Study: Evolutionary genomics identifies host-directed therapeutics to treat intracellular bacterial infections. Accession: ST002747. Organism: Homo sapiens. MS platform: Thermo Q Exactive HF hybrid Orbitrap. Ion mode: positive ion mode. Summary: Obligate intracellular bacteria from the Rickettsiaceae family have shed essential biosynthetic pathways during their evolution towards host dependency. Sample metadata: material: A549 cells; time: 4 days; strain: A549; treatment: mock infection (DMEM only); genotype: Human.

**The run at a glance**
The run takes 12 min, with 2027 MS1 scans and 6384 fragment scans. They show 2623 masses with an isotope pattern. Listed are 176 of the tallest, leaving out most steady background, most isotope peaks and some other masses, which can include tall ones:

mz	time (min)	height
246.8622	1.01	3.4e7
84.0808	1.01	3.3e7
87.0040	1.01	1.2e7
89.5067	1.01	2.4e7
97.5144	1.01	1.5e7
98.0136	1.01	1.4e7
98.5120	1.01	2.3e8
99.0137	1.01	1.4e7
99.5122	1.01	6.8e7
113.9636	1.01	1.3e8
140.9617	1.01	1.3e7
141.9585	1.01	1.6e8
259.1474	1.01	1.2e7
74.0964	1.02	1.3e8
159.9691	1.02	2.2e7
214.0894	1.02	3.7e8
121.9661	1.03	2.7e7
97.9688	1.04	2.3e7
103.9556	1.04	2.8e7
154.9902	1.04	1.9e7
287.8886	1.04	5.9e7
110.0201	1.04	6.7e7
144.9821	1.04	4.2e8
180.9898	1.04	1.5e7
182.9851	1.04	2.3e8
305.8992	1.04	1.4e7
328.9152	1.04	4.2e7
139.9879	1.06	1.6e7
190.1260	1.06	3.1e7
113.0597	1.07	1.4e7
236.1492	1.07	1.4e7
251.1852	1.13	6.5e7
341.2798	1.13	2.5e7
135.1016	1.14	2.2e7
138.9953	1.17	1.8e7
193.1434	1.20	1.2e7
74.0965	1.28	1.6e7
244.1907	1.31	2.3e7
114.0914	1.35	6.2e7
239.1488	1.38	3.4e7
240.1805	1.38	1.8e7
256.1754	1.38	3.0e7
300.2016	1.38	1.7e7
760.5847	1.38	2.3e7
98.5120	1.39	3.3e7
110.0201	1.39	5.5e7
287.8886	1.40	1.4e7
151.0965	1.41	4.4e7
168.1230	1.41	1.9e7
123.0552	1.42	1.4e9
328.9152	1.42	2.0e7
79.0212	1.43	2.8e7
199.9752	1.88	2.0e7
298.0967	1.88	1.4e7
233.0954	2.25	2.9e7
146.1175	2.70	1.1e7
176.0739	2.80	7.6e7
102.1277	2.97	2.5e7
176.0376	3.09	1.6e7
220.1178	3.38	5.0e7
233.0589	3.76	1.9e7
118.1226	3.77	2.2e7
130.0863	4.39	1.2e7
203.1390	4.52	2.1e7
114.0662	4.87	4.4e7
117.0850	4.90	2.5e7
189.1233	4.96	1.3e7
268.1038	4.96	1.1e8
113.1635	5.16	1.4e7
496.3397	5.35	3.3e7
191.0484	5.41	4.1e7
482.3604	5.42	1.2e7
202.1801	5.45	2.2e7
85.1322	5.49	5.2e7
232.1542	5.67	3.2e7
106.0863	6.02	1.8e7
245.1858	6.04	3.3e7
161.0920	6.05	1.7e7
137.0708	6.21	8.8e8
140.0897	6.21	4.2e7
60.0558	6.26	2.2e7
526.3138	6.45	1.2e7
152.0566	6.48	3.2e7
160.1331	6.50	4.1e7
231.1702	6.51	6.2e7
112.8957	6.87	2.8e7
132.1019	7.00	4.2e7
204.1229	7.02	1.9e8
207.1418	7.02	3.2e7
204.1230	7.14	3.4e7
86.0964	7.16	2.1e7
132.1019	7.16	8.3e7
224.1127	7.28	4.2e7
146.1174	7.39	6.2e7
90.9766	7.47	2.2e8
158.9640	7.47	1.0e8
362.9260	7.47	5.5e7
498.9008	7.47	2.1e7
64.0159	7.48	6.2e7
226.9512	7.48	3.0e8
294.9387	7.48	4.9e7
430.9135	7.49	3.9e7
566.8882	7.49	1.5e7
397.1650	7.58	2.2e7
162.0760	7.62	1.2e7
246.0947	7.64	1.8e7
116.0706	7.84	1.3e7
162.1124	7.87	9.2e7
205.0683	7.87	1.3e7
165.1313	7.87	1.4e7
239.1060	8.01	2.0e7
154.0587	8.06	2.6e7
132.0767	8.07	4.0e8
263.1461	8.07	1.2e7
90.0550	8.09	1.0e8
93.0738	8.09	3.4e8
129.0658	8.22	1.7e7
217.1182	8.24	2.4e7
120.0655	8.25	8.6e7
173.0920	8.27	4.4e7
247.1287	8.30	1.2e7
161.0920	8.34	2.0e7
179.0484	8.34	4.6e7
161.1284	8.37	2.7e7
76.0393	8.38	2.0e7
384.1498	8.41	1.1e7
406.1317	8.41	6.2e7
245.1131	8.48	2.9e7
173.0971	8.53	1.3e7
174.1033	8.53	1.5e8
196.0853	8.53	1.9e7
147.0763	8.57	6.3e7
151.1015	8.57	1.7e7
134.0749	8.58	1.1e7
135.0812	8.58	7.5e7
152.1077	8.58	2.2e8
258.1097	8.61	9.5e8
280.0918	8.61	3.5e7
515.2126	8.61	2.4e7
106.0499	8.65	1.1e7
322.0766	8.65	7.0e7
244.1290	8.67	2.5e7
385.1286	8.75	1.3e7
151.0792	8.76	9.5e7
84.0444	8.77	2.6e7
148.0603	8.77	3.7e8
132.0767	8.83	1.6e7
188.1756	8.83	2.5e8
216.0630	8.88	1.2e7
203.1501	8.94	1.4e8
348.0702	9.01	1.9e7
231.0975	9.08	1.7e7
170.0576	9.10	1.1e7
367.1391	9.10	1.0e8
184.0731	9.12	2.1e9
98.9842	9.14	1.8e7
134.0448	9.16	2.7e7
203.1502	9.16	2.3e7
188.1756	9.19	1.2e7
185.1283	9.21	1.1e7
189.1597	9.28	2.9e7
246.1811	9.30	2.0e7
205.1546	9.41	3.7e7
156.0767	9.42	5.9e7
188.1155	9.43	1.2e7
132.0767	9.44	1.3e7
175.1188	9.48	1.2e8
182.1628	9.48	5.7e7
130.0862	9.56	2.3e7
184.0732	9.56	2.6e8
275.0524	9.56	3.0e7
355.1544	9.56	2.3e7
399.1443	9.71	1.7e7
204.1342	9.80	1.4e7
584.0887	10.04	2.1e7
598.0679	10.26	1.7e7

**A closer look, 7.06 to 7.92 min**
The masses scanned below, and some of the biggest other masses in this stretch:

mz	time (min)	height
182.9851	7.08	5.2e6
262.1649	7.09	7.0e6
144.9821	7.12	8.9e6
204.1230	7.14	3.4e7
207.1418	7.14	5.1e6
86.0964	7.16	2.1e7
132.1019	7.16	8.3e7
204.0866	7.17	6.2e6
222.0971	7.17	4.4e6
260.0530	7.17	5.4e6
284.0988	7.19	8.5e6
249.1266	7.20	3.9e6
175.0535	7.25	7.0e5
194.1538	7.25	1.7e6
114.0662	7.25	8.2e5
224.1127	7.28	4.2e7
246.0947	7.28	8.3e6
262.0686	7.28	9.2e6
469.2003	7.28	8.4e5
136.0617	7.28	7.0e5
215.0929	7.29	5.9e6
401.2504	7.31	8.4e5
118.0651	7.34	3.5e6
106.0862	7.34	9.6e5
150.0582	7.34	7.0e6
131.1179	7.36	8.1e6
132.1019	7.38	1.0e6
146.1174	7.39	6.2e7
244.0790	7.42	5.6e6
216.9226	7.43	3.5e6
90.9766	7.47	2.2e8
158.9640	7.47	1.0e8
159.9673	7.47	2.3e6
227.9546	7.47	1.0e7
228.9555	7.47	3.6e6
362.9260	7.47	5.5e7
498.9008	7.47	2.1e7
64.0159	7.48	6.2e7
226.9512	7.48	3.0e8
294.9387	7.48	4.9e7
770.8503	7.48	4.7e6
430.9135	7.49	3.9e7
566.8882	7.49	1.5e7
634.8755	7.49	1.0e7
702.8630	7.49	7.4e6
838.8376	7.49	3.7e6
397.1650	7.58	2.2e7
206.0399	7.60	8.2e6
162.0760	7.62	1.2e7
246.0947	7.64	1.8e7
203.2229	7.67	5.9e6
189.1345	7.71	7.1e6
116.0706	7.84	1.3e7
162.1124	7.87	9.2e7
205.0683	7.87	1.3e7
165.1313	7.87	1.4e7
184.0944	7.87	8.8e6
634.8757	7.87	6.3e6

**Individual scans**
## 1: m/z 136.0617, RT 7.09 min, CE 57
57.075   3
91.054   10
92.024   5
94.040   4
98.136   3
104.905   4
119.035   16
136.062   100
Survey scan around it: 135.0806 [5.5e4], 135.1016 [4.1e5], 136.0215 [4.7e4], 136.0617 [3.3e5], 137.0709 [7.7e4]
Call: Composition C5H6N5+; not identified further. (p = 0.98). Likely class: Imidazopyrimidines. A better scan would help confirm this.
Annotated peaks: m/z 92.024 C4H2N3+ (loss of CH4N2) | m/z 94.040 C4H4N3+ (loss of CH2N2) | m/z 119.035 C5H3N4+ (loss of NH3) | m/z 136.062 precursor

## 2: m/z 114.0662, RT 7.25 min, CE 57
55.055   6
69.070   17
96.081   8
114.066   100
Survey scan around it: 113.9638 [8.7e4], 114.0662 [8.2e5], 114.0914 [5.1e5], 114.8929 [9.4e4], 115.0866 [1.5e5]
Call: Composition C4H8N3O+; not identified further. A better scan would help confirm this.

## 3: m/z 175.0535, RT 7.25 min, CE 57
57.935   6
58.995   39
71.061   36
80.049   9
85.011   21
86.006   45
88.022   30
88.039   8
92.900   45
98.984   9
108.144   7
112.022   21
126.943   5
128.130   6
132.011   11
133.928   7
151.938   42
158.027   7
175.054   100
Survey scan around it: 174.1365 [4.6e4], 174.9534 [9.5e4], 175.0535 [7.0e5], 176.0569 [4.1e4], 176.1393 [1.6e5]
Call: Best ion formula, uncertain: C6H11N2O2S+. (p = 0.73).
Annotated peaks: m/z 58.995 C2H3S+ | m/z 71.061 C3H7N2+ | m/z 80.049 C5H6N+ (loss of CH5NO2S) | m/z 85.011 C4H5S+ (loss of C2H6N2O2) | m/z 86.006 C3H4NS+ (loss of C3H7NO2) | m/z 88.022 C3H6NS+ (loss of C3H5NO2) | m/z 88.039 C3H6NO2+ (loss of C3H5NS) | m/z 112.022 C5H6NS+ (loss of CH5NO2) | m/z 132.011 C4H6NO2S+ (loss of C2H5N) | m/z 158.027 C6H8NO2S+ (loss of NH3) | m/z 175.054 precursor

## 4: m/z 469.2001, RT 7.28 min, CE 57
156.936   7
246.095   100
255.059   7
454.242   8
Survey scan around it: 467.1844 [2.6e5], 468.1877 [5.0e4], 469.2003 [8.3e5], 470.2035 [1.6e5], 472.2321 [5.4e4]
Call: C16H34N2NaO12+; most likely C8H17NO6 as [2M+Na]+. No structure assigned. (p = 0.88). Likely class: Organooxygen compounds. This ion alone may not settle the call.
Annotated peaks: m/z 246.095 C8H17NNaO6+

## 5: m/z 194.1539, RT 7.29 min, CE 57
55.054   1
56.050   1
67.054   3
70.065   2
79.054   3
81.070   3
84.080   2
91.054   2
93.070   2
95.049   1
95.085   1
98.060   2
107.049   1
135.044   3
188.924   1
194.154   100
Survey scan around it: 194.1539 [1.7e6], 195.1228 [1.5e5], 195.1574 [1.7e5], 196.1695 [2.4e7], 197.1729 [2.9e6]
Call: C12H20NO+; most likely C12H19NO as [M+H]+. No structure assigned. (p = 0.74).
Ranked candidates for C12H19NO [M+H]+: 0.17 1-azatricyclo[7.3.1.05,13]tridecan-2-one, O=C1CCC2CCCC3CCCN1C32 | 0.83 none of these
Annotated peaks: m/z 55.054 C4H7+ | m/z 56.050 C3H6N+ | m/z 67.054 C5H7+ | m/z 70.065 C4H8N+ | m/z 79.054 C6H7+ | m/z 81.070 C6H9+ | m/z 84.080 C5H10N+ | m/z 91.054 C7H7+ | m/z 93.070 C7H9+ | m/z 95.049 C6H7O+ (loss of C6H13N) | m/z 95.085 C7H11+ (loss of C5H9NO) | m/z 98.060 C5H8NO+ (loss of C7H12) | m/z 107.049 C7H7O+ (loss of C5H13N) | m/z 194.154 precursor

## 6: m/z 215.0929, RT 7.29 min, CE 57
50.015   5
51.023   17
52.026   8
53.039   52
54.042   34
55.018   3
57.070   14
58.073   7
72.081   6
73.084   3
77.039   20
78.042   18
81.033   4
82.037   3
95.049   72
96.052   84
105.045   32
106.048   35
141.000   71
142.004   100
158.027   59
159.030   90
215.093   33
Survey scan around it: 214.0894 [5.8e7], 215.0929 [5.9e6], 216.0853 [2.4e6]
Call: Neutral losses: C4H8 to 159.030. Fragments with one fitting formula: 105.045 C6H5N2+, 95.049 C6H7O+, 77.039 C6H5+, 72.081 C4H10N+, 57.070 C4H9+, 53.039 C4H5+, 51.023 C4H3+. No confident formula. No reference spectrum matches.

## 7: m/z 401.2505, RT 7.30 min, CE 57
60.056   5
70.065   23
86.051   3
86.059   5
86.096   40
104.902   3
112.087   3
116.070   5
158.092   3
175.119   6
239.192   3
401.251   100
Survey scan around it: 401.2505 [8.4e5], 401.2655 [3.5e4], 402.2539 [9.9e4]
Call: Best ion formula, uncertain: C17H33N6O5+. (p = 0.57).
Annotated peaks: m/z 70.065 C4H8N+ | m/z 86.059 C4H8NO+ | m/z 86.096 C5H12N+ | m/z 112.087 C5H10N3+ | m/z 116.070 C5H10NO2+ | m/z 158.092 C6H12N3O2+ | m/z 175.119 C6H15N4O2+ | m/z 401.251 precursor

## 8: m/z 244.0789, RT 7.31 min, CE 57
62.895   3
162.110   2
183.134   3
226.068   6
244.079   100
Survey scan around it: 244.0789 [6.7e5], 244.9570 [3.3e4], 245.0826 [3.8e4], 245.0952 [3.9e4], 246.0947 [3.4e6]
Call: Best ion formula, uncertain: C8H15NNaO6+.

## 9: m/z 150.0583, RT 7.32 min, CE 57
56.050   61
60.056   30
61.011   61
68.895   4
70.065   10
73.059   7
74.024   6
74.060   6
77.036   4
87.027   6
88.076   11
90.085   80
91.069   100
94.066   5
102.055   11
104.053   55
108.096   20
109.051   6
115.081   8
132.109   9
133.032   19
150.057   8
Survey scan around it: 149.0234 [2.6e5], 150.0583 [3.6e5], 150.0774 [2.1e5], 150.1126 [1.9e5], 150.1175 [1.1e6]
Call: Composition C5H12NO2S+; not identified further. The spectrum may be mixed.

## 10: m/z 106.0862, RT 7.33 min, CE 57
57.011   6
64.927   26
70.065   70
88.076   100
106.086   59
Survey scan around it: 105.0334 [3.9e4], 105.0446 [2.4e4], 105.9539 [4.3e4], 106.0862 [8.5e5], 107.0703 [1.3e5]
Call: Likely Diethanolamine, OCCNCCO (C4H11NO2, [M+H]+). (p = 0.87). Likely class: Organonitrogen compounds.
Ranked candidates for C4H11NO2 [M+H]+: 0.87 Diethanolamine, OCCNCCO | 0.13 none of these
Annotated peaks: m/z 70.065 C4H8N+ (loss of 2 H2O) | m/z 88.076 C4H10NO+ (loss of H2O) | m/z 106.086 precursor

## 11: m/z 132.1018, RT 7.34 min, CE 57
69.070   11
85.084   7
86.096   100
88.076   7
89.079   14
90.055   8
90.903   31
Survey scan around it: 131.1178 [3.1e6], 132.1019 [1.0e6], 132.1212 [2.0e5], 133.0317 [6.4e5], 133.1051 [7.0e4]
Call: [M+H]+ of C6H13NO2; a weak lead is Leucine, CC(C)CC(N)C(=O)O or something close to it. (p = 0.51). Likely class: Carboxylic acids and derivatives.
Annotated peaks: m/z 69.070 C5H9+ (loss of CH5NO2) | m/z 86.096 C5H12N+ (loss of CH2O2) | m/z 88.076 C4H10NO+ (loss of C2H4O) | m/z 90.055 C3H8NO2+ (loss of C3H6)

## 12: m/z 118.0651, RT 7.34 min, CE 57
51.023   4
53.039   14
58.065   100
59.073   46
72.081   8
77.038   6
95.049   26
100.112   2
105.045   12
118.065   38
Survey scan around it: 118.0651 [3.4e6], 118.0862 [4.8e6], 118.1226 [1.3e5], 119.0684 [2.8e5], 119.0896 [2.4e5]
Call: Composition C8H8N+; not identified further. The spectrum may be mixed.

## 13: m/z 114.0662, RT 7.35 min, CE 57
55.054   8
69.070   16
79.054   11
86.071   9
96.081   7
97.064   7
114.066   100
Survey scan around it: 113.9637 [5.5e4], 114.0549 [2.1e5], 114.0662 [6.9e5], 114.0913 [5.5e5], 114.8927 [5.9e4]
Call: Composition C4H8N3O+; not identified further. A better scan would help confirm this. The spectrum may be mixed.

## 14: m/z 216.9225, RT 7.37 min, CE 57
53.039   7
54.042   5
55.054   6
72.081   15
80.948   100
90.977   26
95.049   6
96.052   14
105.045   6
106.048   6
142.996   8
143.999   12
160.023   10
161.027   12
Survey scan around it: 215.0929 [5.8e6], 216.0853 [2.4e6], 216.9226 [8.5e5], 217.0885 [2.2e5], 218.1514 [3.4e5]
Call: Reads as salt cluster ion (C2O2ClF3Na3+). (p = 0.97)

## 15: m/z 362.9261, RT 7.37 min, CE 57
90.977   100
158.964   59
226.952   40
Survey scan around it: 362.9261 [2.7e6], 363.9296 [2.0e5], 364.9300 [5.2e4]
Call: Reads as salt cluster ion. (p = 0.80)

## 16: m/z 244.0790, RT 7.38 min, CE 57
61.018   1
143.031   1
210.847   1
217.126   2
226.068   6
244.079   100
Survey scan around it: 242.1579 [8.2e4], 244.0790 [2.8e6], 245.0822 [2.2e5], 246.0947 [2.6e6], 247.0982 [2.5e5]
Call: C8H15NNaO6+; most likely C8H15NO6 as [M+Na]+. No structure assigned. (p = 0.81).
Annotated peaks: m/z 143.031 C4H8NaO4+ | m/z 226.068 C8H13NNaO5+ (loss of H2O) | m/z 244.079 precursor

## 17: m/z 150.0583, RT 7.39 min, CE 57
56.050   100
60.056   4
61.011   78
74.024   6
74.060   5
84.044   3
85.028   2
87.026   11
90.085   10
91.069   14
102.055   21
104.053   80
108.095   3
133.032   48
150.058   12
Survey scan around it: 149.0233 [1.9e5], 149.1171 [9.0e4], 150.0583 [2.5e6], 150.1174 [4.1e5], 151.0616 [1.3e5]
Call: Neutral formula C5H11NO2S ([M+H]+); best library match Methionine, SMILES CSCCC(N)C(=O)O. Belongs to Carboxylic acids and derivatives.
Annotated peaks: m/z 56.050 C3H6N+ (loss of C2H6O2S) | m/z 61.011 C2H5S+ (loss of C3H7NO2) | m/z 74.024 C2H4NO2+ (loss of C3H8S) | m/z 74.060 C3H8NO+ (loss of C2H4OS) | m/z 84.044 C4H6NO+ | m/z 85.028 C4H5O2+ | m/z 87.026 C4H7S+ (loss of CH5NO2) | m/z 102.055 C4H8NO2+ (loss of CH4S) | m/z 104.053 C4H10NS+ (loss of CH2O2) | m/z 133.032 C5H9O2S+ (loss of NH3) | m/z 150.058 precursor

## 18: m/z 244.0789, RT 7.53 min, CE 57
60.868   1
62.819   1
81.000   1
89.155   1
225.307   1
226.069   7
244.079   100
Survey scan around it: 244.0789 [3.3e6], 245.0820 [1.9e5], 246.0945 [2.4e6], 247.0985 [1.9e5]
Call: C8H15NNaO6+; most likely C8H15NO6 as [M+Na]+. No structure assigned. A better scan would help confirm this. (p = 0.75).
Annotated peaks: m/z 226.069 C8H13NNaO5+ (loss of H2O) | m/z 244.079 precursor

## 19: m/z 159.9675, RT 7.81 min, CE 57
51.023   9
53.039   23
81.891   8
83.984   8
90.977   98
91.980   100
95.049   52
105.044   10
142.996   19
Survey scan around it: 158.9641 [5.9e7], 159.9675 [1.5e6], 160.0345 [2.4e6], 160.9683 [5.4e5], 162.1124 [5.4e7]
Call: No confident formula. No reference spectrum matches. The spectrum may be mixed.

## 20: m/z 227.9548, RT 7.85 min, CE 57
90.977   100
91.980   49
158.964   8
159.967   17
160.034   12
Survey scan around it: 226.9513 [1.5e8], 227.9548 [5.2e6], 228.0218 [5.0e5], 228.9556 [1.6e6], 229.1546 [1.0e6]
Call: Reads as inorganic or metal-containing ion. (p = 0.80)

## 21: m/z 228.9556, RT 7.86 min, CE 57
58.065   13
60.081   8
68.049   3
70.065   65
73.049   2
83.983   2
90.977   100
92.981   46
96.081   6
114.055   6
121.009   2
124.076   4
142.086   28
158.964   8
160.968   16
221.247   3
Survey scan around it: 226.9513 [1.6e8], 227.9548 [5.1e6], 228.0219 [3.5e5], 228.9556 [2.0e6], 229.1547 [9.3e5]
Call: Reads as inorganic or metal-containing ion. (p = 0.80)

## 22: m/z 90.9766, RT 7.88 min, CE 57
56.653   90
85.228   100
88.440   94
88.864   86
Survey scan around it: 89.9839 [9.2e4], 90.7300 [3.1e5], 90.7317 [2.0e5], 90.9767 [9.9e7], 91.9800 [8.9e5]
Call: Reads as salt cluster ion. A better scan would help confirm this. (p = 0.93)

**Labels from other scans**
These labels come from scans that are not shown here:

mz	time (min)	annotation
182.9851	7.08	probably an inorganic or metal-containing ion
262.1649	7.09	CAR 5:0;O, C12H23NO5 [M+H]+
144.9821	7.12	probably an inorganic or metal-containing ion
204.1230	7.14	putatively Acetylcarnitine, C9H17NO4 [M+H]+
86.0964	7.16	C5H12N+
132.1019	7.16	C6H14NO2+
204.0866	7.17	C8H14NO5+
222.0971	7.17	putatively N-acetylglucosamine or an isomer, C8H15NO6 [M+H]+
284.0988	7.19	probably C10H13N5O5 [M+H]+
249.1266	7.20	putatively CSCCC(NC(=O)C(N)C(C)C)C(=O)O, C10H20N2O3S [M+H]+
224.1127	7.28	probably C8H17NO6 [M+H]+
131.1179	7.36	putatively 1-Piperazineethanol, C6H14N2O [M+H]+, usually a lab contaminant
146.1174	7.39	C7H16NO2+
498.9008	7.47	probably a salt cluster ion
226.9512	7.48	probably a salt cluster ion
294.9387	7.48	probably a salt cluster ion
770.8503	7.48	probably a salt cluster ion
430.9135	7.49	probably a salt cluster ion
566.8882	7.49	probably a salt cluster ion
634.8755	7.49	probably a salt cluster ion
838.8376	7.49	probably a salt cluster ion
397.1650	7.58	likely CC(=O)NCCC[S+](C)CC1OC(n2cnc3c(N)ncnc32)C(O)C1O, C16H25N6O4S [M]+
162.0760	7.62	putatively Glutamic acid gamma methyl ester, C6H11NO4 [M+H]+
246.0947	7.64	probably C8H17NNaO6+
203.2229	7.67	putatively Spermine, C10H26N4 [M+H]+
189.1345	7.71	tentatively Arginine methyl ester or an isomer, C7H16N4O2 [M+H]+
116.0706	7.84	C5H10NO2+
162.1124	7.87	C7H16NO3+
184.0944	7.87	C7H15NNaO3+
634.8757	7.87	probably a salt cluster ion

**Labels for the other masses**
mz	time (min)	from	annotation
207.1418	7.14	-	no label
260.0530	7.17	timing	probably [M+K]+ of the molecule that gives 222.0971 (putatively N-acetylglucosamine or an isomer)
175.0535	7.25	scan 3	tentatively C6H11N2O2S+
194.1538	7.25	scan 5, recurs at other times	probably C12H19NO [M+H]+ (perhaps background, or a peak's tail)
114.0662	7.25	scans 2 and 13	probably C4H8N3O+
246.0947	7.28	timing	probably [M+Na]+ of the molecule that gives 224.1127 (C8H17NO6)
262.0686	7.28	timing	probably [M+K]+ of the molecule that gives 224.1127 (C8H17NO6)
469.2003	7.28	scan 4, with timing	probably [2M+Na]+ of the molecule that gives 224.1127 (C8H17NO6)
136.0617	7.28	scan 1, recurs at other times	probably C5H6N5+ (perhaps background, or a peak's tail)
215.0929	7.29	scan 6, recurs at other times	no label (perhaps background, or a peak's tail)
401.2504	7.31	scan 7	tentatively C17H33N6O5+
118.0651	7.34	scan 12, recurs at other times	probably C8H8N+ (the spectrum may be mixed) (perhaps background, or a peak's tail)
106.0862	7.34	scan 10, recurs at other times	likely Diethanolamine, C4H11NO2 [M+H]+, usually a lab contaminant (perhaps background, or a peak's tail)
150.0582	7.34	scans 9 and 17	putatively Methionine, C5H11NO2S [M+H]+
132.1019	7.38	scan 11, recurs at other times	tentatively Leucine or an isomer, C6H13NO2 [M+H]+ (perhaps background, or a peak's tail)
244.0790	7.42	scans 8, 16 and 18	probably C8H15NO6 [M+Na]+
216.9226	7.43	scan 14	probably a salt cluster ion
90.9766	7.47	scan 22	probably a salt cluster ion
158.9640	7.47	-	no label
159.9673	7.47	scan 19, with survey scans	probably an isotope peak of 158.9640
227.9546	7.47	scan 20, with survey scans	probably an isotope peak of 226.9512
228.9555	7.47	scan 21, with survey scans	probably an isotope peak of 226.9512
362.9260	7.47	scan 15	probably a salt cluster ion
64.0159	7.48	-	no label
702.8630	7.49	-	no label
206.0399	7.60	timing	probably [M+2Na-H]+ of the molecule that gives 162.0760 (putatively Glutamic acid gamma methyl ester)
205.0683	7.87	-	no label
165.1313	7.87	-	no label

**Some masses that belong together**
- At 7.17 min, 2 masses probably come from one molecule, putatively N-acetylglucosamine or an isomer (C8H15NO6): 222.0971 [M+H]+ and 260.0530 [M+K]+.
- At 7.28 min, 4 masses probably come from one molecule, C8H17NO6: 224.1127 [M+H]+, 246.0947 [M+Na]+, 262.0686 [M+K]+ and 469.2003 [2M+Na]+.
- At 7.62 min, 2 masses probably come from one molecule, putatively Glutamic acid gamma methyl ester (C6H11NO4): 162.0760 [M+H]+ and 206.0399 [M+2Na-H]+.